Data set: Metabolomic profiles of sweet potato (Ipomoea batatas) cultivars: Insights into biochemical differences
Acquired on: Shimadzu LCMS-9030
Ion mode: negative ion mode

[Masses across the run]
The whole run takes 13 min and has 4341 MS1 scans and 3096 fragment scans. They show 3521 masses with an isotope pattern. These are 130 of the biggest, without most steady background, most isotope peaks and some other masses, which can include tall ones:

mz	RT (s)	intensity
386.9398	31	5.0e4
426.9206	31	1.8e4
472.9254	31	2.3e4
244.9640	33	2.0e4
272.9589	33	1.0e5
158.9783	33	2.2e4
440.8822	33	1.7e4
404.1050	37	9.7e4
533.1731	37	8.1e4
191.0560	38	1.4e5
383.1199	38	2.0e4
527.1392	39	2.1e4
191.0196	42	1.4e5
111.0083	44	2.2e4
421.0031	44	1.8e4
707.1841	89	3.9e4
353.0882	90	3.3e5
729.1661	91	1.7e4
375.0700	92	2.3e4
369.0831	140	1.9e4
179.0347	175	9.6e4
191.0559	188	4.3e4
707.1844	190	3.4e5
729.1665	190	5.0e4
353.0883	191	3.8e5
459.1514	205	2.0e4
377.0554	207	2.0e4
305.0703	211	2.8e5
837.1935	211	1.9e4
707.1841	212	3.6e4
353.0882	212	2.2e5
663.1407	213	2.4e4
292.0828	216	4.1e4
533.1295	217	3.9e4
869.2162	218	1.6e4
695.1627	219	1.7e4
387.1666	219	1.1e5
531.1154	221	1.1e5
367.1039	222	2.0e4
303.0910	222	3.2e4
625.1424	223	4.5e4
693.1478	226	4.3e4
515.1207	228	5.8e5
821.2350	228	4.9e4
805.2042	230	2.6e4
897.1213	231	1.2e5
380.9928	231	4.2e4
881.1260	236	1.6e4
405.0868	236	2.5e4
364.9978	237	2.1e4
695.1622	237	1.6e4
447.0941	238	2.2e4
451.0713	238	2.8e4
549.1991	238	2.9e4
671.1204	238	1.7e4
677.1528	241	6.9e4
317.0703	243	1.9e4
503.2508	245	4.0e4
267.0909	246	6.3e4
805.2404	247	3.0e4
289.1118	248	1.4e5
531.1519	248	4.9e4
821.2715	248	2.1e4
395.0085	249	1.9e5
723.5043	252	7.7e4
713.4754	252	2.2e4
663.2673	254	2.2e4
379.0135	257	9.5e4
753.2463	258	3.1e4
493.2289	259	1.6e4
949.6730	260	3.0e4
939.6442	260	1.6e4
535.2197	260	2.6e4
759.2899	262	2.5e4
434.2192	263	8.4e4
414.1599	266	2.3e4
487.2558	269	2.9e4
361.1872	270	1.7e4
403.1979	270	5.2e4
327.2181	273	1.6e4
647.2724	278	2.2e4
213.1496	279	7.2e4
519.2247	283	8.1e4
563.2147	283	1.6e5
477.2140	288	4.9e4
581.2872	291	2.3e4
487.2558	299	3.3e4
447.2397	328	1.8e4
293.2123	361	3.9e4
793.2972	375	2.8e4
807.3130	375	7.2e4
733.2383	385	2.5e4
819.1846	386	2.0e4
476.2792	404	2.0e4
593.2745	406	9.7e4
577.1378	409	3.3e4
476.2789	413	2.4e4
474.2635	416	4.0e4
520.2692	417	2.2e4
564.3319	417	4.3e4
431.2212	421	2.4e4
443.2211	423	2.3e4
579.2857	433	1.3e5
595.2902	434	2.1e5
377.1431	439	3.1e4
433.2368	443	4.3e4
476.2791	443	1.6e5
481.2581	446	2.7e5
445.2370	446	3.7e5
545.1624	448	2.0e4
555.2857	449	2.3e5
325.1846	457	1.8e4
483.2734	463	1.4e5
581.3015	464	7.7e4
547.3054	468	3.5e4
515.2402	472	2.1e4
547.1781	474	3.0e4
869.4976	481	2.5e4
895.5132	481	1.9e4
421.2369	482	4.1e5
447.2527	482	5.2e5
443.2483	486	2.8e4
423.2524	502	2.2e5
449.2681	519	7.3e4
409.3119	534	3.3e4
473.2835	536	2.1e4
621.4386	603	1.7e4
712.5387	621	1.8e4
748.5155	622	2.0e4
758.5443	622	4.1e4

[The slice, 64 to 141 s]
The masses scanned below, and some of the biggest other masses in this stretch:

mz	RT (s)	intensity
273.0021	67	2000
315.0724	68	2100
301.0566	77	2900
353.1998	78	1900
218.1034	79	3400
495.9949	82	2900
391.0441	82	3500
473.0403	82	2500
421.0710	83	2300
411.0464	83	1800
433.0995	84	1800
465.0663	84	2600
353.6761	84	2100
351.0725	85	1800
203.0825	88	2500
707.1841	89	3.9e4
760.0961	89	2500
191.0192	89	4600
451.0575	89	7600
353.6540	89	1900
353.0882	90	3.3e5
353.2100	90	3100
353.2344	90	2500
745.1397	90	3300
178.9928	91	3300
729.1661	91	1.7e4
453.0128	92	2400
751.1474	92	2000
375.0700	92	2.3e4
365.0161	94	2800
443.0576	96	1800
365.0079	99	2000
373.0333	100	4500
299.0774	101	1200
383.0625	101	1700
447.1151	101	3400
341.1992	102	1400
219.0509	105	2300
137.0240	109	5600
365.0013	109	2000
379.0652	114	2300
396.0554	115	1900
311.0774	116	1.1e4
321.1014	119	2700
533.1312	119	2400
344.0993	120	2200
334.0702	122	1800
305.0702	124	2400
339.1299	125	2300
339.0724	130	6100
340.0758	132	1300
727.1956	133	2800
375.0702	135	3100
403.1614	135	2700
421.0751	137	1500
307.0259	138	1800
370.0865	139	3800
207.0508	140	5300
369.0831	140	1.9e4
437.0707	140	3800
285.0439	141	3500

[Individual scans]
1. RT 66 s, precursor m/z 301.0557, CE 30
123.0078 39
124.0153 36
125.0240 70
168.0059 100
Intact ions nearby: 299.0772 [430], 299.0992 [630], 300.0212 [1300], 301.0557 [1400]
Ion C12H13O9-, likely [M-H]- of C12H14O9; structure open. A better scan would help confirm this.
Peaks: 168.0059 C7H4O5-•; 125.0240 C6H5O3-

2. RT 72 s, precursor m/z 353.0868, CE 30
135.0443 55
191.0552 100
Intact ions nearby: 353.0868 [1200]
[M-H]- of C16H18O9, probably Chlorogenic Acid, O=C(C=Cc1ccc(O)c(O)c1)OC1CC(O)(C(=O)O)CC(O)C1O. Class: Cinnamic acids and derivatives.
Peaks: 191.0552 C7H11O6- quinate; 135.0443 C8H7O2-
Ranked candidates for C16H18O9 [M-H]-: Chlorogenic Acid, O=C(C=Cc1ccc(O)c(O)c1)OC1CC(O)(C(=O)O)CC(O)C1O (84%); Cryptochlorogenic acid, O=C(C=Cc1ccc(O)c(O)c1)OC1C(O)CC(O)(C(=O)O)CC1O (4%); none of these (12%)

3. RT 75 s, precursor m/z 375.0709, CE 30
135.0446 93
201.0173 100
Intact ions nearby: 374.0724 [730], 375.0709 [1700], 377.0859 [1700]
Appears at about the same time as scan 2, and together they fit one molecule, C16H18O9, as [M-H]- there and [M+Na-2H]- here. [M+Na-2H]- of C16H18O9, probably Chlorogenic Acid, O=C(C=Cc1ccc(O)c(O)c1)OC1CC(O)(C(=O)O)CC(O)C1O. This ion alone may not settle the call.
Peaks: 201.0173 C9H6NaO4-; 135.0446 C8H7O2-

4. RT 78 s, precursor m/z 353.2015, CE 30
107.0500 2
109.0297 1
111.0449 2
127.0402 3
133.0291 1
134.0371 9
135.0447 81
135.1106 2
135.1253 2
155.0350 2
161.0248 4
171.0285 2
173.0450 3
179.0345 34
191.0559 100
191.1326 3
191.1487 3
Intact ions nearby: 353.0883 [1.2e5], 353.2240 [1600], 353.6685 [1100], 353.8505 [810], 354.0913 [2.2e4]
Not annotated. The spectrum may be mixed.

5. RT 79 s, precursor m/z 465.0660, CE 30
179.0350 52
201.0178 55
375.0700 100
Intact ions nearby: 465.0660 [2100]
Ion formula probably C18H16F3O11-. This ion alone may not settle the call.
Peaks: 375.0700 C16H14F3O7-

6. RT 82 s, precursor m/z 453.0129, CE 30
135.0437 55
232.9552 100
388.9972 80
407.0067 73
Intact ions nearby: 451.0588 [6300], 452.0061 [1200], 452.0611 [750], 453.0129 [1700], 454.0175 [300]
Reads as inorganic or metal-containing ion. A better scan would help confirm this.

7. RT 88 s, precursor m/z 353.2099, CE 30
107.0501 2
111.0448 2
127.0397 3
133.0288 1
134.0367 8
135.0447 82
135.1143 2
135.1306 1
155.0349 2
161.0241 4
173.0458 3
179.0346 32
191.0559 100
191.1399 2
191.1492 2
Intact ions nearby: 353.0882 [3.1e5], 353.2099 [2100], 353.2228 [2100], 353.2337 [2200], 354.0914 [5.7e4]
Formula candidates: C16H34O6P- 0.79. If right, neutral C16H35O6P, [M-H]-. The spectrum may be mixed.

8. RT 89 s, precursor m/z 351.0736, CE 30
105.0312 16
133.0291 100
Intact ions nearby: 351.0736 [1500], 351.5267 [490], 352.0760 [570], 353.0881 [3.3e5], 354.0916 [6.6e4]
Ion formula probably C16H15O9-.
Peaks: 133.0291 C8H5O2-

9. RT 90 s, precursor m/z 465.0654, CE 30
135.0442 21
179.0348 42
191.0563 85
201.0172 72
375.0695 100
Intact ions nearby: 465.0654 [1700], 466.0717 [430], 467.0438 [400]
Ion formula probably C18H16F3O11-. This ion alone may not settle the call.
Peaks: 375.0695 C16H14F3O7-; 201.0172 C9H4F3O2-; 191.0563 C7H11O6-; 179.0348 C9H7O4-; 135.0442 C8H7O2-

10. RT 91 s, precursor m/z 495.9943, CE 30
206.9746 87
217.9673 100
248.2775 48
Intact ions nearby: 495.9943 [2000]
Reads as inorganic or metal-containing ion. A better scan would help confirm this.

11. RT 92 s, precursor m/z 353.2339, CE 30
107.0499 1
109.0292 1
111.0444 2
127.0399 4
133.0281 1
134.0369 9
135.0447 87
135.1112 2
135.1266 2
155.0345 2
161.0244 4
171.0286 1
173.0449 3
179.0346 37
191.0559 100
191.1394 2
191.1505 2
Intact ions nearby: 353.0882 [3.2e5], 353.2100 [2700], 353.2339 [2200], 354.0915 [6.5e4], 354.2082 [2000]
Ion formula C20H33O5-; adduct and structure open. The spectrum may be mixed.
Peaks: 179.0346 C9H7O4-; 135.0447 C8H7O2-
Ranked candidates for C20H34O5 [M-H]-: CC1CCC2(CO)C(C(=O)O)=CCCC2C1(C)CCC(CO)CCO (27%); none of these (73%)

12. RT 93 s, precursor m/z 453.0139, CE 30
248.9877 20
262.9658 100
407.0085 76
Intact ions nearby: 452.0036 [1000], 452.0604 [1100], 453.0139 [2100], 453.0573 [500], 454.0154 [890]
Reads as inorganic or metal-containing ion. A better scan would help confirm this.

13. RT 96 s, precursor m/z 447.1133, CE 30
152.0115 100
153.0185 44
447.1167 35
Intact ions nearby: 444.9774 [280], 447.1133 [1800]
Ion C18H23O13-, likely [M-H]- of C18H24O13; structure open.
Peaks: 447.1167 C18H23O13- (precursor); 153.0185 C7H5O4-; 152.0115 C7H4O4-•

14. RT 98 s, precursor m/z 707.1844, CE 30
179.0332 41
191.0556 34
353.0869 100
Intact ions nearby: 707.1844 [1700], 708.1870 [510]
This mass peaks at the same time as that of scan 2, and together they fit one molecule, C16H18O9, as [M-H]- there and [2M-H]- here. That would make the ion C32H35O18-.
Peaks: 353.0869 C16H17O9-; 191.0556 C7H11O6-

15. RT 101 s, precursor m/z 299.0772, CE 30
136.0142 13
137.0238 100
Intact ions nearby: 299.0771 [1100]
Ion C13H15O8-, likely [M-H]- of C13H16O8; structure open.
Peaks: 137.0238 C7H5O3-

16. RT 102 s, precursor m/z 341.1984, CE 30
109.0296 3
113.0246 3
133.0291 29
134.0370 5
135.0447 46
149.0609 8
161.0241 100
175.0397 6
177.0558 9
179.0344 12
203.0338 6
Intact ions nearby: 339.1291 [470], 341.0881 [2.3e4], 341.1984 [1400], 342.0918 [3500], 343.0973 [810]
Formula candidates: C18H29O6- 0.67. If right, neutral C18H30O6, [M-H]-. Assuming C18H29O6-: assigned ions: 179.0344 C9H7O4-, 177.0558 C10H9O3-, 175.0397 C10H7O3-, 161.0241 C9H5O3-, 149.0609 C9H9O2-, 135.0447 C8H7O2-, 133.0291 C8H5O2-. The spectrum may be mixed.

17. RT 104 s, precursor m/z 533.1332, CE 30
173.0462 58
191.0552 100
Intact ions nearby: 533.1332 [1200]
Ion C25H25O13-, likely [M-H]- of C25H26O13; structure open.
Peaks: 191.0552 C7H11O6-; 173.0462 C7H9O5-
Ranked candidates for C25H26O13 [M-H]-: COc1cc(C(=O)OC2CC(O)(C(=O)O)CC(O)C2OC(=O)C=Cc2ccc(O)c(O)c2)cc(OC)c1O (8%); COc1cc(C(=O)OC2CC(O)(C(=O)O)CC(OC(=O)C=Cc3ccc(O)c(O)c3)C2O)cc(OC)c1O (4%); none of these (88%)

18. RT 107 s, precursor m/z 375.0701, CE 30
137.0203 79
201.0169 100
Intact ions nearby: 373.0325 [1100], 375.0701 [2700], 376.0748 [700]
This mass peaks at the same time as that of scan 2, and together they fit one molecule, C16H18O9, as [M-H]- there and [M+Na-2H]- here. [M+Na-2H]- of C16H18O9; probably Chlorogenic Acid, O=C(C=Cc1ccc(O)c(O)c1)OC1CC(O)(C(=O)O)CC(O)C1O or a near isomer. Class: Cinnamic acids and derivatives. This ion alone may not settle the call.
Peaks: 201.0169 C9H6NaO4-

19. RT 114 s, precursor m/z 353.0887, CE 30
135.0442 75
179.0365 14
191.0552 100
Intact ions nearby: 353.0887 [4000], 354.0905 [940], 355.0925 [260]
[M-H]- of C16H18O9; probably Chlorogenic Acid, O=C(C=Cc1ccc(O)c(O)c1)OC1CC(O)(C(=O)O)CC(O)C1O or a near isomer. A better scan would help confirm this.
Peaks: 191.0552 C7H11O6-; 135.0442 C8H7O2-
Ranked candidates for C16H18O9 [M-H]-: Chlorogenic Acid, O=C(C=Cc1ccc(O)c(O)c1)OC1CC(O)(C(=O)O)CC(O)C1O (31%); Cryptochlorogenic acid, O=C(C=Cc1ccc(O)c(O)c1)OC1C(O)CC(O)(C(=O)O)CC1O (5%); O=C(C=Cc1ccc(O)c(O)c1)OC1CC(O)CC(O)(C(=O)O)C1O (4%); none of these (60%)

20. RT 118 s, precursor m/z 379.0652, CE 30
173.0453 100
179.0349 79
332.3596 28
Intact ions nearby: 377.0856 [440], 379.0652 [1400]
Ion C15H16NaO10-, likely [M-H+HCOONa]- of C14H16O8; structure open. This ion alone may not settle the call.
Peaks: 179.0349 C9H7O4-; 173.0453 C7H9O5-

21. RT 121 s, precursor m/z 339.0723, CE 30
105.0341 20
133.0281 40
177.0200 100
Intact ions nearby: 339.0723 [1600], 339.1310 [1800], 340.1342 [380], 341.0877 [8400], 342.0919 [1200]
[M-H]- of C15H16O9; a weak lead is Esculin, O=c1ccc2cc(OC3OC(CO)C(O)C(O)C3O)c(O)cc2o1 or something close to it. The spectrum may be mixed.
Peaks: 177.0200 C9H5O4-; 105.0341 C7H5O-

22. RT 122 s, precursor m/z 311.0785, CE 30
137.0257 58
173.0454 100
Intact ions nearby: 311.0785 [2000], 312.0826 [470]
Elutes with scan 20, and the two masses fit one molecule, C14H16O8, as [M-H+HCOONa]- there and [M-H]- here. So this ion is probably C14H15O8-.
Peaks: 173.0454 C7H9O5-

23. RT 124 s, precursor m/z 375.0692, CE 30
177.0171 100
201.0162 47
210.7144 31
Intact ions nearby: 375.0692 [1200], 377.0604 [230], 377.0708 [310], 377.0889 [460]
[M+Na-2H]- of C16H18O9; a weak lead is Cryptochlorogenic acid, O=C(C=Cc1ccc(O)c(O)c1)OC1C(O)CC(O)(C(=O)O)CC1O or something close to it. This ion alone may not settle the call.
Peaks: 201.0162 C9H6NaO4-; 177.0171 C7H6NaO4-

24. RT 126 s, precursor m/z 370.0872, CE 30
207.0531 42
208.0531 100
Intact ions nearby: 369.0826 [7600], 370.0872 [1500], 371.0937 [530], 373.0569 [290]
Ion formula probably C18H16N3O4S-.
Peaks: 208.0531 C14H8O2-•; 207.0531 C10H9NO4-•

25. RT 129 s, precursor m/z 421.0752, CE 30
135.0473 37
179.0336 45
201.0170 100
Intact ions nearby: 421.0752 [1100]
Ion formula probably C17H18NaO11-. This ion alone may not settle the call.
Peaks: 201.0170 C9H6NaO4-

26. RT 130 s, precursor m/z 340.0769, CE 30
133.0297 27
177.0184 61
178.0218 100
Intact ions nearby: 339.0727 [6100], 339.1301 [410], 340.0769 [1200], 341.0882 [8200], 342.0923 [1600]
Ion formula probably C15H15O9-. The selected precursor is its M+1 isotope peak.

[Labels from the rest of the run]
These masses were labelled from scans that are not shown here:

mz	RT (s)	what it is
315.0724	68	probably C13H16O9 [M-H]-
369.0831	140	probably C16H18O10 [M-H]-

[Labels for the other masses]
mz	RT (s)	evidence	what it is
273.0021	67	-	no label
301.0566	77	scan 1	probably C12H14O9 [M-H]-
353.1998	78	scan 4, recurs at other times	no label (perhaps background, or a peak's tail)
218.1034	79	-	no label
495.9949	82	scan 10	probably an inorganic or metal-containing ion
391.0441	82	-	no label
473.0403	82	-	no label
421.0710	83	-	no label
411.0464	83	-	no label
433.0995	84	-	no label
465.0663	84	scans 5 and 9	tentatively C18H16F3O11-
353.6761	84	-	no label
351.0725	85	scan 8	tentatively C16H15O9-
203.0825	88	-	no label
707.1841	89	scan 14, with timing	probably [2M-H]- of the molecule that gives 353.0882 (likely Chlorogenic Acid)
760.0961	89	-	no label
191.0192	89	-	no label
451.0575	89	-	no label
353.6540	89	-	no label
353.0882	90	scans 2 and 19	likely Chlorogenic Acid, C16H18O9 [M-H]-
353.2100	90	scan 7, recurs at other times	no label (perhaps background, or a peak's tail)
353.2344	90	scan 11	C20H33O5- (the spectrum may be mixed)
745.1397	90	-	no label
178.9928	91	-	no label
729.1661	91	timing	probably [2M+Na-2H]- of the molecule that gives 353.0882 (likely Chlorogenic Acid)
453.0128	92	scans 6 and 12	probably an inorganic or metal-containing ion
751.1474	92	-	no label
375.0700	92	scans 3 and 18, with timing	probably [M+Na-2H]- of the molecule that gives 353.0882 (likely Chlorogenic Acid)
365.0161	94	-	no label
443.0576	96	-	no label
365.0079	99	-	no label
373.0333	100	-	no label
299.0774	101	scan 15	probably C13H16O8 [M-H]-
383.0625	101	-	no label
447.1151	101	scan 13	probably C18H24O13 [M-H]-
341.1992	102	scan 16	no label
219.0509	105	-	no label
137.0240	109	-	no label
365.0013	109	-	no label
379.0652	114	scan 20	probably C14H16O8 [M-H+HCOONa]-
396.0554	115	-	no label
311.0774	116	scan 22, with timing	probably [M-H]- of the molecule that gives 379.0652 (C14H16O8)
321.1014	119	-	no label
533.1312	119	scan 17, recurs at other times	probably C25H26O13 [M-H]- (perhaps background, or a peak's tail)
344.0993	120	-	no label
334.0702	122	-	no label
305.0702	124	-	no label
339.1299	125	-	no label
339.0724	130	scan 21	tentatively Esculin or an isomer, C15H16O9 [M-H]- (the spectrum may be mixed)
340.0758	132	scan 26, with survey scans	probably an isotope peak of 339.0724
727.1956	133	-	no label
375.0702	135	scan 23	tentatively Cryptochlorogenic acid or an isomer, C16H18O9 [M+Na-2H]-
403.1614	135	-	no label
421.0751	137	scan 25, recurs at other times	tentatively C17H18NaO11- (perhaps background, or a peak's tail)
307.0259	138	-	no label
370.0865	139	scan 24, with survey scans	probably an isotope peak of 369.0831, and not the ion that its scan alone suggests
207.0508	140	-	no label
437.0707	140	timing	probably [M-H+HCOONa]- of the molecule that gives 369.0831 (C16H18O10)
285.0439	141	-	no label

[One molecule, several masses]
- At 90 s, 4 masses probably come from one molecule, likely Chlorogenic Acid (C16H18O9): 353.0882 [M-H]-, 375.0700 [M+Na-2H]-, 707.1841 [2M-H]- and 729.1661 [2M+Na-2H]-.
- At 114 s, 2 masses probably come from one molecule, C14H16O8: 379.0652 [M-H+HCOONa]- and 311.0774 [M-H]-.
- At 140 s, 2 masses probably come from one molecule, C16H18O10: 369.0831 [M-H]- and 437.0707 [M-H+HCOONa]-.